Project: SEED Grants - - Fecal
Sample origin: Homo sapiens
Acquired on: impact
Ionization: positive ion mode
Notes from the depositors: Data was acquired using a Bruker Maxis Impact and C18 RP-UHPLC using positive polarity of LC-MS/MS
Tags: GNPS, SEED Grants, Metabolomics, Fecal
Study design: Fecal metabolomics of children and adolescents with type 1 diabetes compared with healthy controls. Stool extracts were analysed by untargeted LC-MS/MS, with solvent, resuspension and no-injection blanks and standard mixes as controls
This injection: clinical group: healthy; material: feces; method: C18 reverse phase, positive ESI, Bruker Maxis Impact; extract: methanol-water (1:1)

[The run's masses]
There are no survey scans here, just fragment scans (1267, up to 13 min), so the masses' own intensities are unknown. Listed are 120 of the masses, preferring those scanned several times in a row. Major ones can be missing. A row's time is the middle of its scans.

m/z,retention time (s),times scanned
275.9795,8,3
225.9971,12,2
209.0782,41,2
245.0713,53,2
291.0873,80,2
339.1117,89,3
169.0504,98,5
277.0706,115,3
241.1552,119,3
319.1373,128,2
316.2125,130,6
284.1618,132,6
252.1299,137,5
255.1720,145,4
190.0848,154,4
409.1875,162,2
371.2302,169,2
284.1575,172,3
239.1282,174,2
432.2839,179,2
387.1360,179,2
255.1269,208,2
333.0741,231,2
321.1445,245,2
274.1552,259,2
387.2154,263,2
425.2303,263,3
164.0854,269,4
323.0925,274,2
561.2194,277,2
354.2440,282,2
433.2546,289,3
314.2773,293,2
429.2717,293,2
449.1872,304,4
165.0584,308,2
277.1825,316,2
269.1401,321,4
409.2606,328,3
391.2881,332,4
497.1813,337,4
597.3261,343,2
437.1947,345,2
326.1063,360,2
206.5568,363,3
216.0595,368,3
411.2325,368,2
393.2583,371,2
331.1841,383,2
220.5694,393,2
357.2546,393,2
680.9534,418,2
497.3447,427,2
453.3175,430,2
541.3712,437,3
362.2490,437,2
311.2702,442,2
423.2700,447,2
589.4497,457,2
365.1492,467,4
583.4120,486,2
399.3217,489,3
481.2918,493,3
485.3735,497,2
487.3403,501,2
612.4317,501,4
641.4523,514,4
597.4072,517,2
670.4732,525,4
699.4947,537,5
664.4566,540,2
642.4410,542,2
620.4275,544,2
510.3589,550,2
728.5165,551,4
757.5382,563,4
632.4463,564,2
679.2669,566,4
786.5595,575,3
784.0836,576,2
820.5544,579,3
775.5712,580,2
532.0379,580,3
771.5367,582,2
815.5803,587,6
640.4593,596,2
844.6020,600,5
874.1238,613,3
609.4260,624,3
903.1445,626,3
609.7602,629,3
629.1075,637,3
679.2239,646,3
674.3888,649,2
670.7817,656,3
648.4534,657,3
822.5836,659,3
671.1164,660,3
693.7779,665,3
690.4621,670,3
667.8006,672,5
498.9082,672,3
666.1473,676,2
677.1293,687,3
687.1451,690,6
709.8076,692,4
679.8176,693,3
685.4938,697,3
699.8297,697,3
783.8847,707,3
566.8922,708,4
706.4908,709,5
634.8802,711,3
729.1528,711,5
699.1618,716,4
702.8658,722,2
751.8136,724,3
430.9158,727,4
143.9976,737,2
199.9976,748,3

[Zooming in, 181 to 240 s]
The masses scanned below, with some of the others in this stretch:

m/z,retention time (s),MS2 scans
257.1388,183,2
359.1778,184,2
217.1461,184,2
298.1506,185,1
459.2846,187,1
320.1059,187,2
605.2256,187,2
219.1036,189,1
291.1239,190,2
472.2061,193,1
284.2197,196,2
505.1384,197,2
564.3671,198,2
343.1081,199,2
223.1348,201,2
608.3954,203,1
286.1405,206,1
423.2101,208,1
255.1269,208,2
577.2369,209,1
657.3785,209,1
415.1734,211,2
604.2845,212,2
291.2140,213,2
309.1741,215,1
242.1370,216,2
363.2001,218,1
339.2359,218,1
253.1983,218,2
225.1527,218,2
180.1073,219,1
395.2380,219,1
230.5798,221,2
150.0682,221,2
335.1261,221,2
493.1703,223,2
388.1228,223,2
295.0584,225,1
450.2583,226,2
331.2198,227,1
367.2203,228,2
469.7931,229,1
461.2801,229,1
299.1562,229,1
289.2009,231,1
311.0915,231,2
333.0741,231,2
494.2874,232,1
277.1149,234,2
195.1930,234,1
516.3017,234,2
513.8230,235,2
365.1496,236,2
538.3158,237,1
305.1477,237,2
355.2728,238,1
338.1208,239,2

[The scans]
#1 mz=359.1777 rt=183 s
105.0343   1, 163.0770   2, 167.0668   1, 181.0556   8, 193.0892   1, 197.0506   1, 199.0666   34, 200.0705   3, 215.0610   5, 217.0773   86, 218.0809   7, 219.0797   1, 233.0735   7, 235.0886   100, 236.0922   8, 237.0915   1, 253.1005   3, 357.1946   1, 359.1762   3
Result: Formula candidates: C20H24FN2O3+ 0.28.

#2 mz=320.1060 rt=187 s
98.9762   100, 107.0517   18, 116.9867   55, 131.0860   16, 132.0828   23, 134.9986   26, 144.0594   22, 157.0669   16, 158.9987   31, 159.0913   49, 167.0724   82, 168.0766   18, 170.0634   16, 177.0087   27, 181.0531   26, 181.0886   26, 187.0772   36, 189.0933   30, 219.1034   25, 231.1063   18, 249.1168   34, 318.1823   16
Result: Likely calcium adduct ion: CaC14H20N2O4+. (p = 0.56)

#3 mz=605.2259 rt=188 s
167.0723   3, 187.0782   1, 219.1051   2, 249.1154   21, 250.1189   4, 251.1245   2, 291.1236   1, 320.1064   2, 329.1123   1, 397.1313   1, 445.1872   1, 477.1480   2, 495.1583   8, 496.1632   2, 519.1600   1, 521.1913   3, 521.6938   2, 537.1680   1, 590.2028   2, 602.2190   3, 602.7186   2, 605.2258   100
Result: Likely Lyoniresinol 9'-glucoside, COc1cc(C2c3c(cc(OC)c(O)c3OC)CC(CO)C2COC2OC(CO)C(O)C(O)C2O)cc(OC)c1O or a close isomer (C28H38O13, [M+Na]+). (p = 0.81).
Peaks:
167.0723 C9H11O3+
249.1154 C14H17O4+
Candidates for C28H38O13 [M+Na]+, with the chance of each:
Lyoniresinol 9'-glucoside, COc1cc(C2c3c(cc(OC)c(O)c3OC)CC(CO)C2COC2OC(CO)C(O)C(O)C2O)cc(OC)c1O (0.46)
Lyoniresinol 9-glucoside, COc1cc(C2c3c(cc(OC)c(O)c3OC)CC(COC3OC(CO)C(O)C(O)C3O)C2CO)cc(OC)c1O (0.12)
COc1cc(C2c3c(cc(OC)c(OC)c3O)CC(CO)C2COC2OC(CO)C(O)C(O)C2O)cc(OC)c1O (0.10)
COc1cc(C2c3cc(OC)c(OC4OC(CO)C(O)C(O)C4O)c(OC)c3CC(CO)C2CO)cc(OC)c1O (0.07)
COc1cc(C2c3cc(OC)c(O)c(OC)c3CC(CO)C2COC2OC(CO)C(O)C(O)C2O)cc(OC)c1O (0.07)
other (0.18)

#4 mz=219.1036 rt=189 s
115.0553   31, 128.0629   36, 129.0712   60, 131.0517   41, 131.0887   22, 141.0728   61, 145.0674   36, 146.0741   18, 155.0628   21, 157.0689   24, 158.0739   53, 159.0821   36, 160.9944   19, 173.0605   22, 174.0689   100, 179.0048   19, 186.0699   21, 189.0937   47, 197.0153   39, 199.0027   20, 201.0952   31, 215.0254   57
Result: Ion formula C13H15O3+; adduct and structure open. This scan alone may not settle the call.

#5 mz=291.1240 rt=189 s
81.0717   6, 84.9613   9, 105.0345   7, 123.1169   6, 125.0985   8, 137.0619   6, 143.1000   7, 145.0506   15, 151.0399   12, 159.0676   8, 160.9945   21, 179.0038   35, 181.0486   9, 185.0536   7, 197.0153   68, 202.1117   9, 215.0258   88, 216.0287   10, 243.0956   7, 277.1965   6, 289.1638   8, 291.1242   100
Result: Ion formula probably C14H20NaO5+. This scan alone may not settle the call. Some main peaks are unassigned, so the spectrum may be mixed.

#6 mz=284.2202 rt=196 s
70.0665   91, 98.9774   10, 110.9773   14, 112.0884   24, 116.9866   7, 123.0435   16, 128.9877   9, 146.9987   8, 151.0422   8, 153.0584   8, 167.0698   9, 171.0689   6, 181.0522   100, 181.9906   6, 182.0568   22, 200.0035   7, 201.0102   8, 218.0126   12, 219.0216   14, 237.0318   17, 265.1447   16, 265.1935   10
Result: Ion formula probably C16H30NO3+. This scan alone may not settle the call. Some main peaks are unassigned, so the spectrum may be mixed.

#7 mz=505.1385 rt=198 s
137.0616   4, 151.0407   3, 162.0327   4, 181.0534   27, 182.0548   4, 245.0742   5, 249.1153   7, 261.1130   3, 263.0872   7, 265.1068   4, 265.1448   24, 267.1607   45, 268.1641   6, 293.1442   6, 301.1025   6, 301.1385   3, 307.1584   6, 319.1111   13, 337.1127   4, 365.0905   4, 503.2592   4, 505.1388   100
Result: Ion formula probably C22H26NaO12+. This scan alone may not settle the call. (p = 0.70).
Peaks:
137.0616 C8H9O2+
151.0407 C8H7O3+
249.1153 C14H17O4+
265.1448 C15H21O4+
267.1607 C15H23O4+
301.1025 C15H18NaO5+
301.1385 C16H22NaO4+
365.0905 C17H17O9+ (loss of C5H9NaO3)
Candidates for C22H26O12 [M+Na]+, with the chance of each:
4-Hydroxy-2-methoxyphenol 1-O-(6-O-syringoyl)glucoside, COc1cc(O)ccc1OC1OC(COC(=O)c2cc(OC)c(O)c(OC)c2)C(O)C(O)C1O (0.07)
COc1cc(OC2OC(COC(=O)c3cc(OC)c(O)c(OC)c3)C(O)C(O)C2O)ccc1O (0.06)
other (0.87)

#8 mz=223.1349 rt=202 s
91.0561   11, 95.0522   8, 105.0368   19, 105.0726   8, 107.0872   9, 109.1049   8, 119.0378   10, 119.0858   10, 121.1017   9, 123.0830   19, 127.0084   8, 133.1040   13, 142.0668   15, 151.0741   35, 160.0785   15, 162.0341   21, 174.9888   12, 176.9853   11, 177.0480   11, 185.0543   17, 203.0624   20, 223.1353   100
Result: Ion formula probably C13H19O3+. This scan alone may not settle the call. Some main peaks are unassigned, so the spectrum may be mixed.

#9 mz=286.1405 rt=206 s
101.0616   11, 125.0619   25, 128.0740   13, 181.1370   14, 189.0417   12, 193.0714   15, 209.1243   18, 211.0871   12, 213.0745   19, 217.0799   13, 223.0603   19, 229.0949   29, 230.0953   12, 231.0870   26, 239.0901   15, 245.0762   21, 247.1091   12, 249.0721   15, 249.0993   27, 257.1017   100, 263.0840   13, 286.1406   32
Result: Small ions: 125.0619 C7H9O2+, 101.0616 C5H9O2+. Formula candidates: C10H25NO6P+ 0.11.

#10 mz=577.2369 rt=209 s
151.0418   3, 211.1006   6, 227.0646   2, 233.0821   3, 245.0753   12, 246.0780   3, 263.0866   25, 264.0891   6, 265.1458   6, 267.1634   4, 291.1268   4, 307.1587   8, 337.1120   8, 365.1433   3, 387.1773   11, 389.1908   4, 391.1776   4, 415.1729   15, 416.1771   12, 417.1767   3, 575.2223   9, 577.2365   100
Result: Formula candidates: C27H37N4O8S+ 0.25.

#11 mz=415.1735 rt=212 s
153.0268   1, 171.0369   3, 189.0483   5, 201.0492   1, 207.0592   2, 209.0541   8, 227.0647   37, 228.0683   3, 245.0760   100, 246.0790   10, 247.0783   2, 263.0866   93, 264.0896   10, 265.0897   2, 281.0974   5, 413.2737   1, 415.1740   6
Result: Formula candidates: C19H31N2O4S2+ 0.08.

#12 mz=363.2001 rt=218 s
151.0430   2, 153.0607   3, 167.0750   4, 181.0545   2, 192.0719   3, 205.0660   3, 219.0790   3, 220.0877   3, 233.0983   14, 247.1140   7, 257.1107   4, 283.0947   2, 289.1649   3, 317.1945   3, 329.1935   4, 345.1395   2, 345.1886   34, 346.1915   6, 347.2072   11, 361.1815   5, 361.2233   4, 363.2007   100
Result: Mass differences fit H2O to 345.1886.

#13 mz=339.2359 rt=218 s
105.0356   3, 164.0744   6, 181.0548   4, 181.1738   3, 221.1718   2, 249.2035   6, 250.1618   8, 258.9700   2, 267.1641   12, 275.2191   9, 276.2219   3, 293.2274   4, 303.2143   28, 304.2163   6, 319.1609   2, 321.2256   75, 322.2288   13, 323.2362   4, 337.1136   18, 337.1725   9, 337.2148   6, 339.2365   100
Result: Mass differences fit H2O to 321.2256, 2 H2O to 303.2143. Formula candidates: C23H31O2+ 0.53. If C23H31O2+: peaks explained: 321.2256 C23H29O+, 303.2143 C23H27+, 293.2274 C22H29+.

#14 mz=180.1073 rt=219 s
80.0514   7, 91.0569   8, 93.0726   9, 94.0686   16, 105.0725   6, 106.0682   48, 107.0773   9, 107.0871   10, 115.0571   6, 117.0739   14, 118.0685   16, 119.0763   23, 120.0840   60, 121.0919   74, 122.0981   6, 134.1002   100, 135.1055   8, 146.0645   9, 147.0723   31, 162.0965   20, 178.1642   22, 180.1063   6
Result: Mass differences fit H2O to 162.0965.

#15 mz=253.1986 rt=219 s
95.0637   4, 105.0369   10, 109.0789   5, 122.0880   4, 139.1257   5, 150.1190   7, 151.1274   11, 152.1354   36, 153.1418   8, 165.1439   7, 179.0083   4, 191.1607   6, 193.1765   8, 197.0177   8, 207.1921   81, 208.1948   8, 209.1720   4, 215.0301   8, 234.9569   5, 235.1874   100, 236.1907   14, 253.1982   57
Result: Mass differences fit H2O to 235.1874, CH2O2 to 207.1921.

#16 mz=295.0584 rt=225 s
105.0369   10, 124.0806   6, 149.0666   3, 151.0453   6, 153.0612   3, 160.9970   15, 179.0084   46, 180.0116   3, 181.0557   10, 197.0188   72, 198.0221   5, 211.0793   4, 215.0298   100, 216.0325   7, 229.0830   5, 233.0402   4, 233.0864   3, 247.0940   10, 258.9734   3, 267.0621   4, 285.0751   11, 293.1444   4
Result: Formula candidates: C9H15N2O7S+ 0.18.

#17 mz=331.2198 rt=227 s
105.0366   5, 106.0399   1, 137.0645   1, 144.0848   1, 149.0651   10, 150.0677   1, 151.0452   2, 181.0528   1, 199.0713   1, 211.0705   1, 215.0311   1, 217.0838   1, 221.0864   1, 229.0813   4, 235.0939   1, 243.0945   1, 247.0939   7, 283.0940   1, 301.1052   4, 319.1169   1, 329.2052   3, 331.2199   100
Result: Not annotated.

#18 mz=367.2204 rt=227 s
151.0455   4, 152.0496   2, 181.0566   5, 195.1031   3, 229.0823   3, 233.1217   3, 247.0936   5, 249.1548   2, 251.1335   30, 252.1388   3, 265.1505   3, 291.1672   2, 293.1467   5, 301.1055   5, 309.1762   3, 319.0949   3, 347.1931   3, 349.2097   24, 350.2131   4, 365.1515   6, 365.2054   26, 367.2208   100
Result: Mass differences fit H2O to 349.2097. Formula candidates: C14H31N4O7+ 0.10.

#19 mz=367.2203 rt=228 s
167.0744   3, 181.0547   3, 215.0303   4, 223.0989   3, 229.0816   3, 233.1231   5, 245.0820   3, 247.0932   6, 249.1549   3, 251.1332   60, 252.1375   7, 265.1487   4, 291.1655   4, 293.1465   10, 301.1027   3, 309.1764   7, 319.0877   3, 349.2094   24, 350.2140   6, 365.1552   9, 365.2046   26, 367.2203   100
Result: C23H28FN2O+ fits the precursor's mass; [M+H]+ of C23H27FN2O. Structure not assigned.
Peaks:
293.1465 C19H18FN2+ (loss of C4H10O)
309.1764 C20H22FN2+ (loss of C3H6O)
349.2094 C23H26FN2+ (loss of H2O)
367.2203 C23H28FN2O+ (precursor)

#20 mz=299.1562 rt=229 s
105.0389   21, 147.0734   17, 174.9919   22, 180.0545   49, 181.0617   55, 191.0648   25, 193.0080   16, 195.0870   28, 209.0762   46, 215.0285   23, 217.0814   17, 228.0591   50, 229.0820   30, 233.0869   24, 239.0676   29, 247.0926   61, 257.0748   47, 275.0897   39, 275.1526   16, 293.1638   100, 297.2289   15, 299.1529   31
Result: No annotation.

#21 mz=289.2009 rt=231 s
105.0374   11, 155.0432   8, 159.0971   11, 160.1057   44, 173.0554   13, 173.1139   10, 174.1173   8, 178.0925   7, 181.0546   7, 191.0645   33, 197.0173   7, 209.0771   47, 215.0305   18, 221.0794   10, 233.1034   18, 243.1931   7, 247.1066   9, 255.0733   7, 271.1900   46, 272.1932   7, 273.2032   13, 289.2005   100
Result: Mass differences fit H2O to 271.1900, CH2O2 to 243.1931.

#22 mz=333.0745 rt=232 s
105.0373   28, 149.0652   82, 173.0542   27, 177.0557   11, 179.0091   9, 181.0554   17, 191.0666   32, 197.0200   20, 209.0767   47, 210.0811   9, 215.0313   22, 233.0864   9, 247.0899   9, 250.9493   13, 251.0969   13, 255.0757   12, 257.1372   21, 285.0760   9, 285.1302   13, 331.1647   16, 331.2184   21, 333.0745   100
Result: Small ions: 173.0542 C6H9N2O4+. Formula candidates: C12H17N2O7S+ 0.10.

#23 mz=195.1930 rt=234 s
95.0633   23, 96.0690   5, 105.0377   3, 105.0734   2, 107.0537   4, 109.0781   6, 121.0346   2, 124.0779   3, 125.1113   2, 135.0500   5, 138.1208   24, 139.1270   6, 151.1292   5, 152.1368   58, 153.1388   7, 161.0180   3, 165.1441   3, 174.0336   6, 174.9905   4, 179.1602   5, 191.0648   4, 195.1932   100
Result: Not annotated.

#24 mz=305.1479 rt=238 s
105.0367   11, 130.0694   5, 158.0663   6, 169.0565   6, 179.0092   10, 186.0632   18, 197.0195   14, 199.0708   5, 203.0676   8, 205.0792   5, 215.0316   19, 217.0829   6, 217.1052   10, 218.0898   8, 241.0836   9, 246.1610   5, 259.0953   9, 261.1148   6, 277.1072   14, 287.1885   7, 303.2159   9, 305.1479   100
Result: No annotation.

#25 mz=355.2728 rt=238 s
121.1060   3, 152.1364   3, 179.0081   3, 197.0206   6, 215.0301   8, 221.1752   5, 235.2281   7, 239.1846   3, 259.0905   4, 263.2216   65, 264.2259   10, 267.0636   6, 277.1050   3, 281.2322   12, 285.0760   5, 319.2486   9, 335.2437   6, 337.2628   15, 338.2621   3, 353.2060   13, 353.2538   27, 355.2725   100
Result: Mass differences fit H2O to 337.2628. Formula candidates: C18H35N4O3+ 0.48.

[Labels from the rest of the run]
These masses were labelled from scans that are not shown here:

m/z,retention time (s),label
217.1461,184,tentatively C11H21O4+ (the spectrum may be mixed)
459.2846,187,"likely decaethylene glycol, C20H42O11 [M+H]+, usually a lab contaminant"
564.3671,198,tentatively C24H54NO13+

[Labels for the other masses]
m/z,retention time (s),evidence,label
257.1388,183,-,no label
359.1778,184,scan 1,no label
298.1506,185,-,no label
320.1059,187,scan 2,probably a calcium adduct ion
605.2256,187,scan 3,"likely Lyoniresinol 9'-glucoside or an isomer, C28H38O13 [M+Na]+"
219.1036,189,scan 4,probably C13H15O3+
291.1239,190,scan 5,tentatively C14H20NaO5+ (the spectrum may be mixed)
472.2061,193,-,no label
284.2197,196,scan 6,tentatively C16H30NO3+ (the spectrum may be mixed)
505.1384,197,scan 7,tentatively C22H26NaO12+
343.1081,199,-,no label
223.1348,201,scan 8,tentatively C13H19O3+ (the spectrum may be mixed)
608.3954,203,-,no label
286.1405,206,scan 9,no label
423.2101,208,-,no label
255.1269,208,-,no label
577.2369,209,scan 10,no label
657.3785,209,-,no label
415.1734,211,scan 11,no label
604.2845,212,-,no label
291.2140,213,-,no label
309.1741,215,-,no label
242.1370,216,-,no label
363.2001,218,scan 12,no label
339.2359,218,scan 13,no label
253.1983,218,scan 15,no label
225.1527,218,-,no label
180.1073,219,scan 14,no label
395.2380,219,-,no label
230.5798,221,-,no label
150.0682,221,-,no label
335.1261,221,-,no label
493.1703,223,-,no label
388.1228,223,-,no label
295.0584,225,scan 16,no label
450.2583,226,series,"likely a PEG-type polymer or detergent, one of a series with steps of C2H4O"
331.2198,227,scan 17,no label
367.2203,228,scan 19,probably C23H27FN2O [M+H]+
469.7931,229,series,"likely a PEG-type polymer or detergent, one of a series with steps of C2H4O"
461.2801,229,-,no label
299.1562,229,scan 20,no label
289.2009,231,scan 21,no label
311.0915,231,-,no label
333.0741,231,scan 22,no label
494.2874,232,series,"likely a PEG-type polymer or detergent, one of a series with steps of C2H4O"
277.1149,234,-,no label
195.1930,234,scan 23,no label
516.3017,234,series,"likely a PEG-type polymer or detergent, one of a series with steps of C2H4O"
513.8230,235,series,"likely a PEG-type polymer or detergent, one of a series with steps of C2H4O"
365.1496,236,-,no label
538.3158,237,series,"likely a PEG-type polymer or detergent, one of a series with steps of C2H4O"
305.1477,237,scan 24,no label
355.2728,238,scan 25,no label
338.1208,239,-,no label